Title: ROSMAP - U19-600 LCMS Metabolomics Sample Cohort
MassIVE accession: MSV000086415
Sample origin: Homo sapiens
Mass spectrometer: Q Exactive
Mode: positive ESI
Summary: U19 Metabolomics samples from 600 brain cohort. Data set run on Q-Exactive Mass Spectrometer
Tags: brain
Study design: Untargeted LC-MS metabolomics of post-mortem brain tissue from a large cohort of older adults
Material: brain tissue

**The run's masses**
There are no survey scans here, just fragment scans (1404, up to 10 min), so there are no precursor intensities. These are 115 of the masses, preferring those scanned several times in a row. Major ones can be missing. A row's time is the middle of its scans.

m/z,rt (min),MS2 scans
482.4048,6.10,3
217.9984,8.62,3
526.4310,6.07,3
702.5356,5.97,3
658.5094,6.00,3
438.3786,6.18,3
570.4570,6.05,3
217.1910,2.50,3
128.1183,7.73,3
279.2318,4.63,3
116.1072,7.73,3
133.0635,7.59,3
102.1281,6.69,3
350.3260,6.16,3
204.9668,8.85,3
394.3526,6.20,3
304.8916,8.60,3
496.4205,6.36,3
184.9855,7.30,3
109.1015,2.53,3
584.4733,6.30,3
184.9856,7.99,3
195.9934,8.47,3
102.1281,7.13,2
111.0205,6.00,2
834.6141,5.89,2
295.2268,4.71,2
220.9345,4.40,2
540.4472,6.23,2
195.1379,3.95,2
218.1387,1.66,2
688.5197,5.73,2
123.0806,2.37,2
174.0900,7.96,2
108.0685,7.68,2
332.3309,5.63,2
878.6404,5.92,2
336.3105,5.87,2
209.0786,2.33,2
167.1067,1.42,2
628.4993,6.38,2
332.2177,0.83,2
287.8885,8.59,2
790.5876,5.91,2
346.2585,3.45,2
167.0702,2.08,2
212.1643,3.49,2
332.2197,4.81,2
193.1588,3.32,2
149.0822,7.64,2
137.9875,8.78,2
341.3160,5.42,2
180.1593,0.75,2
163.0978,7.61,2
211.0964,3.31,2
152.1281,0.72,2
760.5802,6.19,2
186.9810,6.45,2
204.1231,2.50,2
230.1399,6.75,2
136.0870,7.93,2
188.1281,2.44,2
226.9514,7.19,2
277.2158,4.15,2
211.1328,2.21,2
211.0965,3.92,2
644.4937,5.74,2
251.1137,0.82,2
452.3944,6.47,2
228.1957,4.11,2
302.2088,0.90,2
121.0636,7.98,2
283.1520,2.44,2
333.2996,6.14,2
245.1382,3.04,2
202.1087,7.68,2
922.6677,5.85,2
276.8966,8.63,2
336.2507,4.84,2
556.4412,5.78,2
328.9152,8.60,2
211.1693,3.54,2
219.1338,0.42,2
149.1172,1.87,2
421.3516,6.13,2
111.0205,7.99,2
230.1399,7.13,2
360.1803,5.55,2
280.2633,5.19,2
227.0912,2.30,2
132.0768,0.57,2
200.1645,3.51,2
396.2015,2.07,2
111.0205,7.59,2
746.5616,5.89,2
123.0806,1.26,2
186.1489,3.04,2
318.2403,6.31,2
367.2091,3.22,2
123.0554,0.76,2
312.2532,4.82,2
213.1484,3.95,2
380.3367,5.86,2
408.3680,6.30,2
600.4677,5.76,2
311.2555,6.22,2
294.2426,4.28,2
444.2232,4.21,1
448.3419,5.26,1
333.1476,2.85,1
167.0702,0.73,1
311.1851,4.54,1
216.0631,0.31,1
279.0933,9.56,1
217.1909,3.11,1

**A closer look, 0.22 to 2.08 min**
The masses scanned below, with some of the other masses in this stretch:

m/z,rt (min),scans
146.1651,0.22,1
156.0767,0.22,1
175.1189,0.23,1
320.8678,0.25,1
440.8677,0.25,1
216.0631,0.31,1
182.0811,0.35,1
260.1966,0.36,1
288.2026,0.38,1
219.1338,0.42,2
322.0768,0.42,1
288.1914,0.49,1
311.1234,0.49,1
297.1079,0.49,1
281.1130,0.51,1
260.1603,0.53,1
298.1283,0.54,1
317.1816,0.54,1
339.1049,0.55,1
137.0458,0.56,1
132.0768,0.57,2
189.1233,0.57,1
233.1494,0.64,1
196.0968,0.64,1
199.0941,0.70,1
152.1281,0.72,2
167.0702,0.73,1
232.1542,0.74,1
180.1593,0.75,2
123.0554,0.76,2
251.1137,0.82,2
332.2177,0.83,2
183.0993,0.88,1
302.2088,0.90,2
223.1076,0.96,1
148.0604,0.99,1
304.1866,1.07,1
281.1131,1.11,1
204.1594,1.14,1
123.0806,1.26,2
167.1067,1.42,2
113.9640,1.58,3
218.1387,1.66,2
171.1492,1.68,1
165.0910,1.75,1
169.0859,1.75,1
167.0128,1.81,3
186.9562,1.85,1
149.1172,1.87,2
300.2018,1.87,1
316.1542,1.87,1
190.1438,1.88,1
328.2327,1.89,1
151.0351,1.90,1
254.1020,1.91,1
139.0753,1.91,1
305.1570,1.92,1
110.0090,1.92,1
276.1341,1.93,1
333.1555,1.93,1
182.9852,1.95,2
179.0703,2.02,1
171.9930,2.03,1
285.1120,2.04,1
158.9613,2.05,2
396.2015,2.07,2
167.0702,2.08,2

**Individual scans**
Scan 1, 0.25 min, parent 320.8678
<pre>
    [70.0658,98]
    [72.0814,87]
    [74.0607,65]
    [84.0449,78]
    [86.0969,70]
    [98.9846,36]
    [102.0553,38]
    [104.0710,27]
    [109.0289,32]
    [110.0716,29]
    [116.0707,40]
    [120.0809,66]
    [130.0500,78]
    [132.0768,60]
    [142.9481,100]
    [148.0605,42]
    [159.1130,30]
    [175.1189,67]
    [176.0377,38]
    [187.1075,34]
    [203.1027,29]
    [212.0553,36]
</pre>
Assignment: Fragments with one fitting formula: 120.0809 C8H10N+, 116.0707 C5H10NO2+, 110.0716 C5H8N3+, 109.0289 C6H5O2+, 104.0710 C4H10NO2+, 102.0553 C4H8NO2+, 86.0969 C5H12N+, 84.0449 C4H6NO+. Often a marker: 120.0809 (phenylalanine immonium), 110.0716 (histidine immonium), 86.0969 (leucine or isoleucine immonium); isomers are possible.

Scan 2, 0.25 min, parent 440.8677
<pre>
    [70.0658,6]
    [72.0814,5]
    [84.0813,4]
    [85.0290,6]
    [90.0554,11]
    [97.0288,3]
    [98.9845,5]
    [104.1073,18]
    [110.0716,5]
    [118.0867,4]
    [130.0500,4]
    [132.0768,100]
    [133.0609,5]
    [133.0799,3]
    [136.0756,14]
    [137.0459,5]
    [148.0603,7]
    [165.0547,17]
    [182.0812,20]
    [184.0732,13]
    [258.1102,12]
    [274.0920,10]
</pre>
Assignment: Reads as inorganic or metal-containing ion. This scan alone may not settle the call. (p = 0.74)

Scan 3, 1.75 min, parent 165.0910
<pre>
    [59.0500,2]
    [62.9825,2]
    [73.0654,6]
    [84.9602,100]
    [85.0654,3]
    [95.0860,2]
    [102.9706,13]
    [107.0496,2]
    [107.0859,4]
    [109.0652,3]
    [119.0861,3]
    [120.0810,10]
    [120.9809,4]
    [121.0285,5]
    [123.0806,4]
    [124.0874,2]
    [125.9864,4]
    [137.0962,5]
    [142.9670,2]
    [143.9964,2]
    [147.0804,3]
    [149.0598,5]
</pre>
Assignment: Fragments with one fitting formula: 137.0962 C9H13O+, 120.0810 C8H10N+.

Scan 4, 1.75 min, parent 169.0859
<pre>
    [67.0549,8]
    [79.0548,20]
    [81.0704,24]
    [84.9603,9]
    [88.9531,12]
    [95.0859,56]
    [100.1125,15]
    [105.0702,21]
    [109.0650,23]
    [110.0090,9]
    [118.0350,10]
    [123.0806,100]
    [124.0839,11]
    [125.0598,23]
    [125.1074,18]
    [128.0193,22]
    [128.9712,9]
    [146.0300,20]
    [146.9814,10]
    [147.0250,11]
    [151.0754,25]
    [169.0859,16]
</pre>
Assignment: Ion C9H13O3+, likely [M+H]+ of C9H12O3; structure open. (p = 0.85).
Peak assignments: m/z 67.0549 C5H7+ (C4H6O3 lost) | m/z 79.0548 C6H7+ (C3H6O3 lost) | m/z 81.0704 C6H9+ (C3H4O3 lost) | m/z 95.0859 C7H11+ (C2H2O3 lost) | m/z 105.0702 C8H9+ (CH2O2 + H2O lost) | m/z 109.0650 C7H9O+ (C2H4O2 lost) | m/z 123.0806 C8H11O+ (CH2O2 lost) | m/z 125.0598 C7H9O2+ (C2H4O lost) | m/z 151.0754 C9H11O2+ (H2O lost) | m/z 169.0859 precursor

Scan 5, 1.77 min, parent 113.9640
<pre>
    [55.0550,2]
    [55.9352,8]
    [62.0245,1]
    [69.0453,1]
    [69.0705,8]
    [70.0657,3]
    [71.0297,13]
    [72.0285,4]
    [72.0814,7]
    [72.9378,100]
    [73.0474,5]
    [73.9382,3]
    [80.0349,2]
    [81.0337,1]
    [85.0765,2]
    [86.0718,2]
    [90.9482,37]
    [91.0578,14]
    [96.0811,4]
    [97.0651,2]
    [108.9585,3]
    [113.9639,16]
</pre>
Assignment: Reads as iron adduct ion (FeC2H4NO+). (p = 0.97)

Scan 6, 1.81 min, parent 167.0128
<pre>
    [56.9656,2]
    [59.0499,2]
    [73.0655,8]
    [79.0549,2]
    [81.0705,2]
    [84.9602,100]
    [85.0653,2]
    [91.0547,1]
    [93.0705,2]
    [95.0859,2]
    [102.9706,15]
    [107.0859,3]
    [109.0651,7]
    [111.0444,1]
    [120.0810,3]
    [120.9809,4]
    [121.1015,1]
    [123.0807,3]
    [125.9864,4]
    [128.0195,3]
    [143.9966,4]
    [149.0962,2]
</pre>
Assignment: Reads as inorganic or metal-containing ion. (p = 0.80)

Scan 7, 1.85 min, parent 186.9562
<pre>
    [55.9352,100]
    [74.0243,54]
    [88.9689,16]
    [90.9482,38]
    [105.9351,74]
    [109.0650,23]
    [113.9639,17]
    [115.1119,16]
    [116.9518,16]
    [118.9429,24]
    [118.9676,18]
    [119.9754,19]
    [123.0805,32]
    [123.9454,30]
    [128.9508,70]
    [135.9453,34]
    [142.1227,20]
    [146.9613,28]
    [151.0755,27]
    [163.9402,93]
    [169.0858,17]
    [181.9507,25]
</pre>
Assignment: Reads as inorganic or metal-containing ion. (p = 0.80)

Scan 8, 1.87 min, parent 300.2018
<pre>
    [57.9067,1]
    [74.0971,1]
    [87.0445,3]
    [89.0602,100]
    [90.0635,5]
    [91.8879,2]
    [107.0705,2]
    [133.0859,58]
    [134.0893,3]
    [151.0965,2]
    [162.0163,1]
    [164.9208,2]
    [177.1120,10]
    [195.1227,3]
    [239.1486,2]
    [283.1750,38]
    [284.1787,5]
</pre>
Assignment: C12H26O7, seen as [M+NH4]+; assigned to Hexaethylene glycol, OCCOCCOCCOCCOCCOCCO. (p = 0.94). Class: Organooxygen compounds.
Possible structures for C12H26O7 [M+NH4]+ (probability): Hexaethylene glycol, OCCOCCOCCOCCOCCOCCO (0.94) | other (0.06)
Peak assignments: m/z 89.0602 C4H9O2+ (*CCOCCO) | m/z 133.0859 C6H13O3+ (*CCOCCOCCO) | m/z 283.1750 C12H27O7+ (NH3 lost)

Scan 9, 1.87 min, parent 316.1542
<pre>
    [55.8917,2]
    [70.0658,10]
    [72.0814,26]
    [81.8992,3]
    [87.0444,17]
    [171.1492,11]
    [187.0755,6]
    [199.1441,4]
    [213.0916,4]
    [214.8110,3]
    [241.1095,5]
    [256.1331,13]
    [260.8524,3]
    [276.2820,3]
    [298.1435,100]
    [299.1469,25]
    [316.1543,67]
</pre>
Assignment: [M+H]+ of C18H21NO4; best candidate, uncertain: oxycodone, COc1ccc2c3c1OC1C(=O)CCC4(O)C(C2)N(C)CCC314. (p = 0.51). Class: Phenanthrenes and derivatives.
Possible structures for C18H21NO4 [M+H]+ (probability): oxycodone, COc1ccc2c3c1OC1C(=O)CCC4(O)C(C2)N(C)CCC314 (0.51) | COc1cc2c(c3c1O3)CC1N(C)CCC23CC(=O)CCC13O (0.15) | COc1ccc2c3c1OCC1C(=O)CCC4(O)C(C2)NCCC314 (0.04) | CC1CC(=O)C2Oc3c(O)ccc4c3C23CCN(C)C(C4)C13O (0.04) | other (0.26)
Peak assignments: m/z 70.0658 C4H8N+ | m/z 72.0814 C4H10N+ | m/z 87.0444 C4H7O2+ | m/z 187.0755 C12H11O2+ (C6H11NO2 lost) | m/z 213.0916 C14H13O2+ (C4H9NO2 lost) | m/z 256.1331 C16H18NO2+ (C2H4O2 lost) | m/z 298.1435 C18H20NO3+ (H2O lost) | m/z 316.1543 precursor

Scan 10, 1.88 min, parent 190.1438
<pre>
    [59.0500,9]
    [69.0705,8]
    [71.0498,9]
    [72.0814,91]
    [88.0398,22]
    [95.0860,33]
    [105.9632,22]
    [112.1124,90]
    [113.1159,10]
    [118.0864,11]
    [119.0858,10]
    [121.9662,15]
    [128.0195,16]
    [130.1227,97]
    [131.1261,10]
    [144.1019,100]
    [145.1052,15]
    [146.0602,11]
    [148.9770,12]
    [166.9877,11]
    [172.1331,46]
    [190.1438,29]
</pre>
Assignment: Ion C9H20NO3+, likely [M+H]+ of C9H19NO3; structure open. (p = 0.89). Class: Carboxylic acids and derivatives.
Peak assignments: m/z 59.0500 C3H7O+ (C6H13NO2 lost) | m/z 69.0705 C5H9+ (C4H11NO3 lost) | m/z 71.0498 C4H7O+ (C5H13NO2 lost) | m/z 72.0814 C4H10N+ (C5H10O3 lost) | m/z 88.0398 C3H6NO2+ (C6H14O lost) | m/z 95.0860 C7H11+ | m/z 112.1124 C7H14N+ (C2H6O3 lost) | m/z 118.0864 C5H12NO2+ (C4H8O lost) | m/z 119.0858 C9H11+ | m/z 130.1227 C7H16NO+ (C2H4O2 lost) | m/z 144.1019 C7H14NO2+ (C2H6O lost) | m/z 172.1331 C9H18NO2+ (H2O lost) | m/z 190.1438 precursor

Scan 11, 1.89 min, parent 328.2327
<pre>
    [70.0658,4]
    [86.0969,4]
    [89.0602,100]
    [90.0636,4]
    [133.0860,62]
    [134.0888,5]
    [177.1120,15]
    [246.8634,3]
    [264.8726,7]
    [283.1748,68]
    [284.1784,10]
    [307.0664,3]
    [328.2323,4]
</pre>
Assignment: [M+NH4]+ of C14H30O7; best candidate, uncertain: CCOCCOCCOCCOCCOCCOCCO. (p = 0.62). Class: Organooxygen compounds.
Possible structures for C14H30O7 [M+NH4]+ (probability): CCOCCOCCOCCOCCOCCOCCO (0.62) | other (0.38)
Peak assignments: m/z 89.0602 C4H9O2+ | m/z 133.0860 C6H13O3+ | m/z 177.1120 C8H17O4+ | m/z 283.1748 C12H27O7+ (C2H7N lost) | m/z 328.2323 precursor

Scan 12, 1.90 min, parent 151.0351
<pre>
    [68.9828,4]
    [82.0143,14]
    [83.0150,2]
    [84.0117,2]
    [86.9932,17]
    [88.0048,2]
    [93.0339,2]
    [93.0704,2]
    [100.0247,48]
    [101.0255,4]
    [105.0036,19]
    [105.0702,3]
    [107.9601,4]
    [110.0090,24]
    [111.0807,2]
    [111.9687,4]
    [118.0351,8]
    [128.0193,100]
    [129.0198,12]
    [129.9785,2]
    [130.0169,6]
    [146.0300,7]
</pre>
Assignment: Reads as magnesium adduct ion (MgC5H7N2O2+). (p = 0.79)

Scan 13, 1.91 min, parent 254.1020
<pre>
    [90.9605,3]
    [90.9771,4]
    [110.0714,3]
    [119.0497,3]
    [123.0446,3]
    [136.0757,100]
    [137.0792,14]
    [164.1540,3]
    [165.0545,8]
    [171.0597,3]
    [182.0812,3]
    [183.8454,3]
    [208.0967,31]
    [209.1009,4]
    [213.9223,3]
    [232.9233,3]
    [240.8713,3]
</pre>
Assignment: Likely N-Lactoyl-tyrosine (N-Lac-Tyr), CC(O)C(=O)NC(Cc1ccc(O)cc1)C(=O)O (C12H15NO5, [M+H]+). (p = 0.89). Class: Carboxylic acids and derivatives.
Possible structures for C12H15NO5 [M+H]+ (probability): N-Lactoyl-tyrosine (N-Lac-Tyr), CC(O)C(=O)NC(Cc1ccc(O)cc1)C(=O)O (0.89) | other (0.11)
Peak assignments: m/z 136.0757 C8H10NO+ tyrosine immonium | m/z 165.0545 C9H9O3+ (*C(Cc1ccc(O)cc1)C(=O)O) | m/z 208.0967 C11H14NO3+ (CH2O2 lost)

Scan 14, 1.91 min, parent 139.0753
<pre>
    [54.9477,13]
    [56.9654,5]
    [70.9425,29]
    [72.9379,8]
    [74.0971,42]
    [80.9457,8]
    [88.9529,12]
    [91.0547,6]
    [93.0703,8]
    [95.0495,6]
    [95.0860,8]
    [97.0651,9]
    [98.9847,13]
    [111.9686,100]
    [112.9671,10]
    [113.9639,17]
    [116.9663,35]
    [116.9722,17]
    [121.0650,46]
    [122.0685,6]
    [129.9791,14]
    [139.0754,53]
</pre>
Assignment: Tentative composition C8H11O2+. This scan alone may not settle the call. Some main peaks are unassigned, so the spectrum may be mixed.

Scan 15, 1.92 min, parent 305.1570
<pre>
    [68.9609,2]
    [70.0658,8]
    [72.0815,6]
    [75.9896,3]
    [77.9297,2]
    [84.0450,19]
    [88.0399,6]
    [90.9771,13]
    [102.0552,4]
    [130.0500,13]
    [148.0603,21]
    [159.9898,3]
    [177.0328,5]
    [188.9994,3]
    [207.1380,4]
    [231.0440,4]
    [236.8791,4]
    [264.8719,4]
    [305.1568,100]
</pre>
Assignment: Appears at about the same time as scan 8, and together they fit one molecule, C12H26O7, as [M+NH4]+ there and [M+Na]+ here. From this scan alone: Tentative composition C17H22NO4+. What was isolated is the M+1 isotope of that ion. (p = 0.66)

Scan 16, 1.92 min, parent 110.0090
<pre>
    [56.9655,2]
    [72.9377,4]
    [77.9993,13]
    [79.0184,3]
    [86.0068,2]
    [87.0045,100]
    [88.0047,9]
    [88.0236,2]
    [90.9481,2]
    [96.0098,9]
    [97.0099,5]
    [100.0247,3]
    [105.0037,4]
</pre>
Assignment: Reads as magnesium adduct ion (MgC3H4NO2+). (p = 0.94)

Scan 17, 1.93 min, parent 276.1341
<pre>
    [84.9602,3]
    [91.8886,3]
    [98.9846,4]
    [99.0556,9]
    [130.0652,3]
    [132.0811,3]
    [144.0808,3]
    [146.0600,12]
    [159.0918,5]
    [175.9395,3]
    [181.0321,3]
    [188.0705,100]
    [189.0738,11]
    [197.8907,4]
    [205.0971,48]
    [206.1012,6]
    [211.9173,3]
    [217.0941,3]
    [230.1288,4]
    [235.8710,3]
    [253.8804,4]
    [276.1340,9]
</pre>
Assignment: [M+H]+ of C14H17N3O3; probably Alanyl-tryptophan, CC(N)C(=O)NC(Cc1c[nH]c2ccccc12)C(=O)O or a near isomer. (p = 0.73). Class: Carboxylic acids and derivatives.
Peak assignments: m/z 99.0556 C4H7N2O+ (C10H11NO2 lost) | m/z 146.0600 C9H8NO+ (C5H10N2O2 lost) | m/z 159.0918 C10H11N2+ (C4H7NO3 lost) | m/z 188.0705 C11H10NO2+ (C3H8N2O lost) | m/z 205.0971 C11H13N2O2+ (C3H5NO lost) | m/z 276.1340 precursor

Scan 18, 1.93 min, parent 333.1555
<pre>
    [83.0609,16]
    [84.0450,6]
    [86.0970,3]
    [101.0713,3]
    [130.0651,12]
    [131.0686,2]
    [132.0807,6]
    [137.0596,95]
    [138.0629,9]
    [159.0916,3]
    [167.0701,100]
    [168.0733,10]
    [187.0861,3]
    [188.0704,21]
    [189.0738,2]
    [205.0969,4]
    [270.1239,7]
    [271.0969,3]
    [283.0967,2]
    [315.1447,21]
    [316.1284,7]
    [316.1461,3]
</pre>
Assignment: Tentatively Glutaminyl-tryptophan, NC(=O)CCC(N)C(=O)NC(Cc1c[nH]c2ccccc12)C(=O)O or a related isomer (C16H20N4O4, [M+H]+). (p = 0.64).
Peak assignments: m/z 83.0609 C4H7N2+ | m/z 84.0450 C4H6NO+ | m/z 130.0651 C9H8N+ | m/z 132.0807 C9H10N+ | m/z 137.0596 C8H9O2+ (C8H12N4O2 lost) | m/z 167.0701 C9H11O3+ (C7H10N4O lost) | m/z 188.0704 C11H10NO2+ (C5H11N3O2 lost) | m/z 270.1239 C15H16N3O2+ (CH5NO2 lost) | m/z 315.1447 C16H19N4O3+ (H2O lost)

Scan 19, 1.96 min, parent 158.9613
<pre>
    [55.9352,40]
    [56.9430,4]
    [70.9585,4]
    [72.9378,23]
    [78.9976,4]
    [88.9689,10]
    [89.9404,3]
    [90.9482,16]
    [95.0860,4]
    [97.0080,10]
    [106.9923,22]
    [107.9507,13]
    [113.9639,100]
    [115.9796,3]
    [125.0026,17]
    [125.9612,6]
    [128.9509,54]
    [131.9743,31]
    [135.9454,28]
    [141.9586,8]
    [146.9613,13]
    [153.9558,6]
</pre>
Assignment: Reads as salt cluster ion. (p = 0.80)

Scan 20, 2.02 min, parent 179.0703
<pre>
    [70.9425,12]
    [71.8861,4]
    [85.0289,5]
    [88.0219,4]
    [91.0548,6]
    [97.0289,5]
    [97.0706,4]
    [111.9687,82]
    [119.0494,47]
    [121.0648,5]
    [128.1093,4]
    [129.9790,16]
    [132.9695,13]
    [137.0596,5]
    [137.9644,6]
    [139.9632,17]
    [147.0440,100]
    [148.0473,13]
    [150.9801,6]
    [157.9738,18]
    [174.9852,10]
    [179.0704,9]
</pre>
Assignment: Likely Methyl 4-hydroxycinnamate, COC(=O)C=Cc1ccc(O)cc1 (C10H10O3, [M+H]+). Some main peaks are unassigned, so the spectrum may be mixed.

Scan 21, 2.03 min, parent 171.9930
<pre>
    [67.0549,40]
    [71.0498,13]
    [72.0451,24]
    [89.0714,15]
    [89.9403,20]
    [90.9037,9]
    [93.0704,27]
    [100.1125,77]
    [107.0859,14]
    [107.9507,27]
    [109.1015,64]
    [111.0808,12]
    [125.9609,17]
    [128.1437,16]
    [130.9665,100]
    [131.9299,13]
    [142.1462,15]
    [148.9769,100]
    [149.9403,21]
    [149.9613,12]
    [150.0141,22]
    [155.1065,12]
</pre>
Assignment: Reads as inorganic or metal-containing ion. (p = 0.80)

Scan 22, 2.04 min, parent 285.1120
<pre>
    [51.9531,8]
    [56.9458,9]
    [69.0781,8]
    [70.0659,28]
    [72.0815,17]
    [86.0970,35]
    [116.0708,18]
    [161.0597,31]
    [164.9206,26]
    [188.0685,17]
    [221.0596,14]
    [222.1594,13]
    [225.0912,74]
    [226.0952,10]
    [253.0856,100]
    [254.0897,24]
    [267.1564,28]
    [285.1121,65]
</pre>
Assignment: Mass differences fit CH4O to 253.0856, C2H4O2 to 225.0912. Fragments with one fitting formula: 116.0708 C5H10NO2+, 86.0970 C5H12N+. Often a marker: 86.0970 (leucine or isoleucine immonium); isomers are possible.

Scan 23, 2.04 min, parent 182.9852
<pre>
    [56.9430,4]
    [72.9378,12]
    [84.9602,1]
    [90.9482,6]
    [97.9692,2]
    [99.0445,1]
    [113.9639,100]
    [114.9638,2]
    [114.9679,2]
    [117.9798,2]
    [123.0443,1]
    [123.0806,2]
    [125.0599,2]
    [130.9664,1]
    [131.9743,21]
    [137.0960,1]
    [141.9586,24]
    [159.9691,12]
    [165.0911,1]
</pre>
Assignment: Reads as inorganic or metal-containing ion. (p = 0.80)

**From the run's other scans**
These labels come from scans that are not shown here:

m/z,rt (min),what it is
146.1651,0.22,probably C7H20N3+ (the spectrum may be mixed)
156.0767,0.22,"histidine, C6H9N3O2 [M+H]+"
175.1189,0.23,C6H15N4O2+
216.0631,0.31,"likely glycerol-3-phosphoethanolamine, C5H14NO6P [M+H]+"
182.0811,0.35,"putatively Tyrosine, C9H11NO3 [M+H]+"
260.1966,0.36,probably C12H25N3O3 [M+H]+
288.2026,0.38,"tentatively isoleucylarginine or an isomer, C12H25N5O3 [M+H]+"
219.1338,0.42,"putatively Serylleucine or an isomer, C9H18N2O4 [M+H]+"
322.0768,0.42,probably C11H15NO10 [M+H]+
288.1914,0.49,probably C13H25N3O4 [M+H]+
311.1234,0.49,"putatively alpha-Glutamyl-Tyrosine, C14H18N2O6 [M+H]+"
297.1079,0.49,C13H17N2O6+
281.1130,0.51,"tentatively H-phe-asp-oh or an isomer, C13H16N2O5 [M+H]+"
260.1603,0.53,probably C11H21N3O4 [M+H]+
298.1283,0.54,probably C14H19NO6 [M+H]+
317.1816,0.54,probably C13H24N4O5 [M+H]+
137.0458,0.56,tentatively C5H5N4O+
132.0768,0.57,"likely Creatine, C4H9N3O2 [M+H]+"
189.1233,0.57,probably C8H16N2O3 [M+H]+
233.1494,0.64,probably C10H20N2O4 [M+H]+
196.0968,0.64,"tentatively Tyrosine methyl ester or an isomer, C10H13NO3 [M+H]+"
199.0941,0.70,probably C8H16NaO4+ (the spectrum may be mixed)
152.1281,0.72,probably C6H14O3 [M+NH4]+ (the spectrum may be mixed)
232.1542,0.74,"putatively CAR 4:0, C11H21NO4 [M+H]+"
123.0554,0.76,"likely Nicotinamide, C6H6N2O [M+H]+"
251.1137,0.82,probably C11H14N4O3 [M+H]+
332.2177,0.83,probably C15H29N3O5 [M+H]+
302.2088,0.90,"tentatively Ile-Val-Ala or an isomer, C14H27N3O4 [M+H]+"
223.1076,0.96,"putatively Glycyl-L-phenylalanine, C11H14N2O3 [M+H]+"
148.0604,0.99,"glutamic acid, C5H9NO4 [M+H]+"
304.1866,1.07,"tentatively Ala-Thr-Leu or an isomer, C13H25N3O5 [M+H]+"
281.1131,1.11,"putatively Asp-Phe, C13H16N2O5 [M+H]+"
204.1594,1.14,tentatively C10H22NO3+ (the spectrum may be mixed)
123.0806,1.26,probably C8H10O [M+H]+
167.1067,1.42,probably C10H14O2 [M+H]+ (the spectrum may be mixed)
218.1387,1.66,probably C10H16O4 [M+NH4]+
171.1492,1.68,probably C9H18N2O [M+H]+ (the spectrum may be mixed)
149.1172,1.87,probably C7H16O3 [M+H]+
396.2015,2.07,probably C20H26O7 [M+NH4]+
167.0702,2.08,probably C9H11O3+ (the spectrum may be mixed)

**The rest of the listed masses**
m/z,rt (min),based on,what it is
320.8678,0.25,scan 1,unassigned
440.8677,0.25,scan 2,probably an inorganic or metal-containing ion
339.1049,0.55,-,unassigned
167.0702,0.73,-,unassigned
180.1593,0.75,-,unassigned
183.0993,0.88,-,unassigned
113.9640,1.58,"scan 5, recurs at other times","probably an iron adduct ion (perhaps background, or a peak's tail)"
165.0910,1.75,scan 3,unassigned
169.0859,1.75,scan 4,probably C9H12O3 [M+H]+
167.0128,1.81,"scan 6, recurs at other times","probably an inorganic or metal-containing ion (perhaps background, or a peak's tail)"
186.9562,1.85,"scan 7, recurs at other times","probably an inorganic or metal-containing ion (perhaps background, or a peak's tail)"
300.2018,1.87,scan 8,"Hexaethylene glycol, C12H26O7 [M+NH4]+, usually a lab contaminant"
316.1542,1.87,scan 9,"tentatively oxycodone, C18H21NO4 [M+H]+"
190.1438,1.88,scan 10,probably C9H19NO3 [M+H]+
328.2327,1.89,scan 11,"tentatively CCOCCOCCOCCOCCOCCOCCO, C14H30O7 [M+NH4]+, usually a lab contaminant"
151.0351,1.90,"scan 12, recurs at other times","probably a magnesium adduct ion (perhaps background, or a peak's tail)"
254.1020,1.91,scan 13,"likely N-Lactoyl-tyrosine (N-Lac-Tyr), C12H15NO5 [M+H]+"
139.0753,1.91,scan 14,tentatively C8H11O2+ (the spectrum may be mixed)
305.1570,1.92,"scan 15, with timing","probably [M+Na]+ of the molecule that gives 300.2018 (Hexaethylene glycol), usually a lab contaminant"
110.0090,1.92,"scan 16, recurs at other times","probably a magnesium adduct ion (perhaps background, or a peak's tail)"
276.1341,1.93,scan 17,"likely Alanyl-tryptophan or an isomer, C14H17N3O3 [M+H]+"
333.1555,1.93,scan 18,"tentatively Glutaminyl-tryptophan or an isomer, C16H20N4O4 [M+H]+"
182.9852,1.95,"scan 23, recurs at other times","probably an inorganic or metal-containing ion (perhaps background, or a peak's tail)"
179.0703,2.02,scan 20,"likely Methyl 4-hydroxycinnamate, C10H10O3 [M+H]+ (the spectrum may be mixed)"
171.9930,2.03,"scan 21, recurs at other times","probably an inorganic or metal-containing ion (perhaps background, or a peak's tail)"
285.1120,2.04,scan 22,unassigned
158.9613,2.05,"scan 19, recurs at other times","probably a salt cluster ion (perhaps background, or a peak's tail)"

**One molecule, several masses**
- At 1.87 min, 2 masses probably come from one molecule, Hexaethylene glycol (C12H26O7), usually a lab contaminant: 300.2018 [M+NH4]+ and 305.1570 [M+Na]+.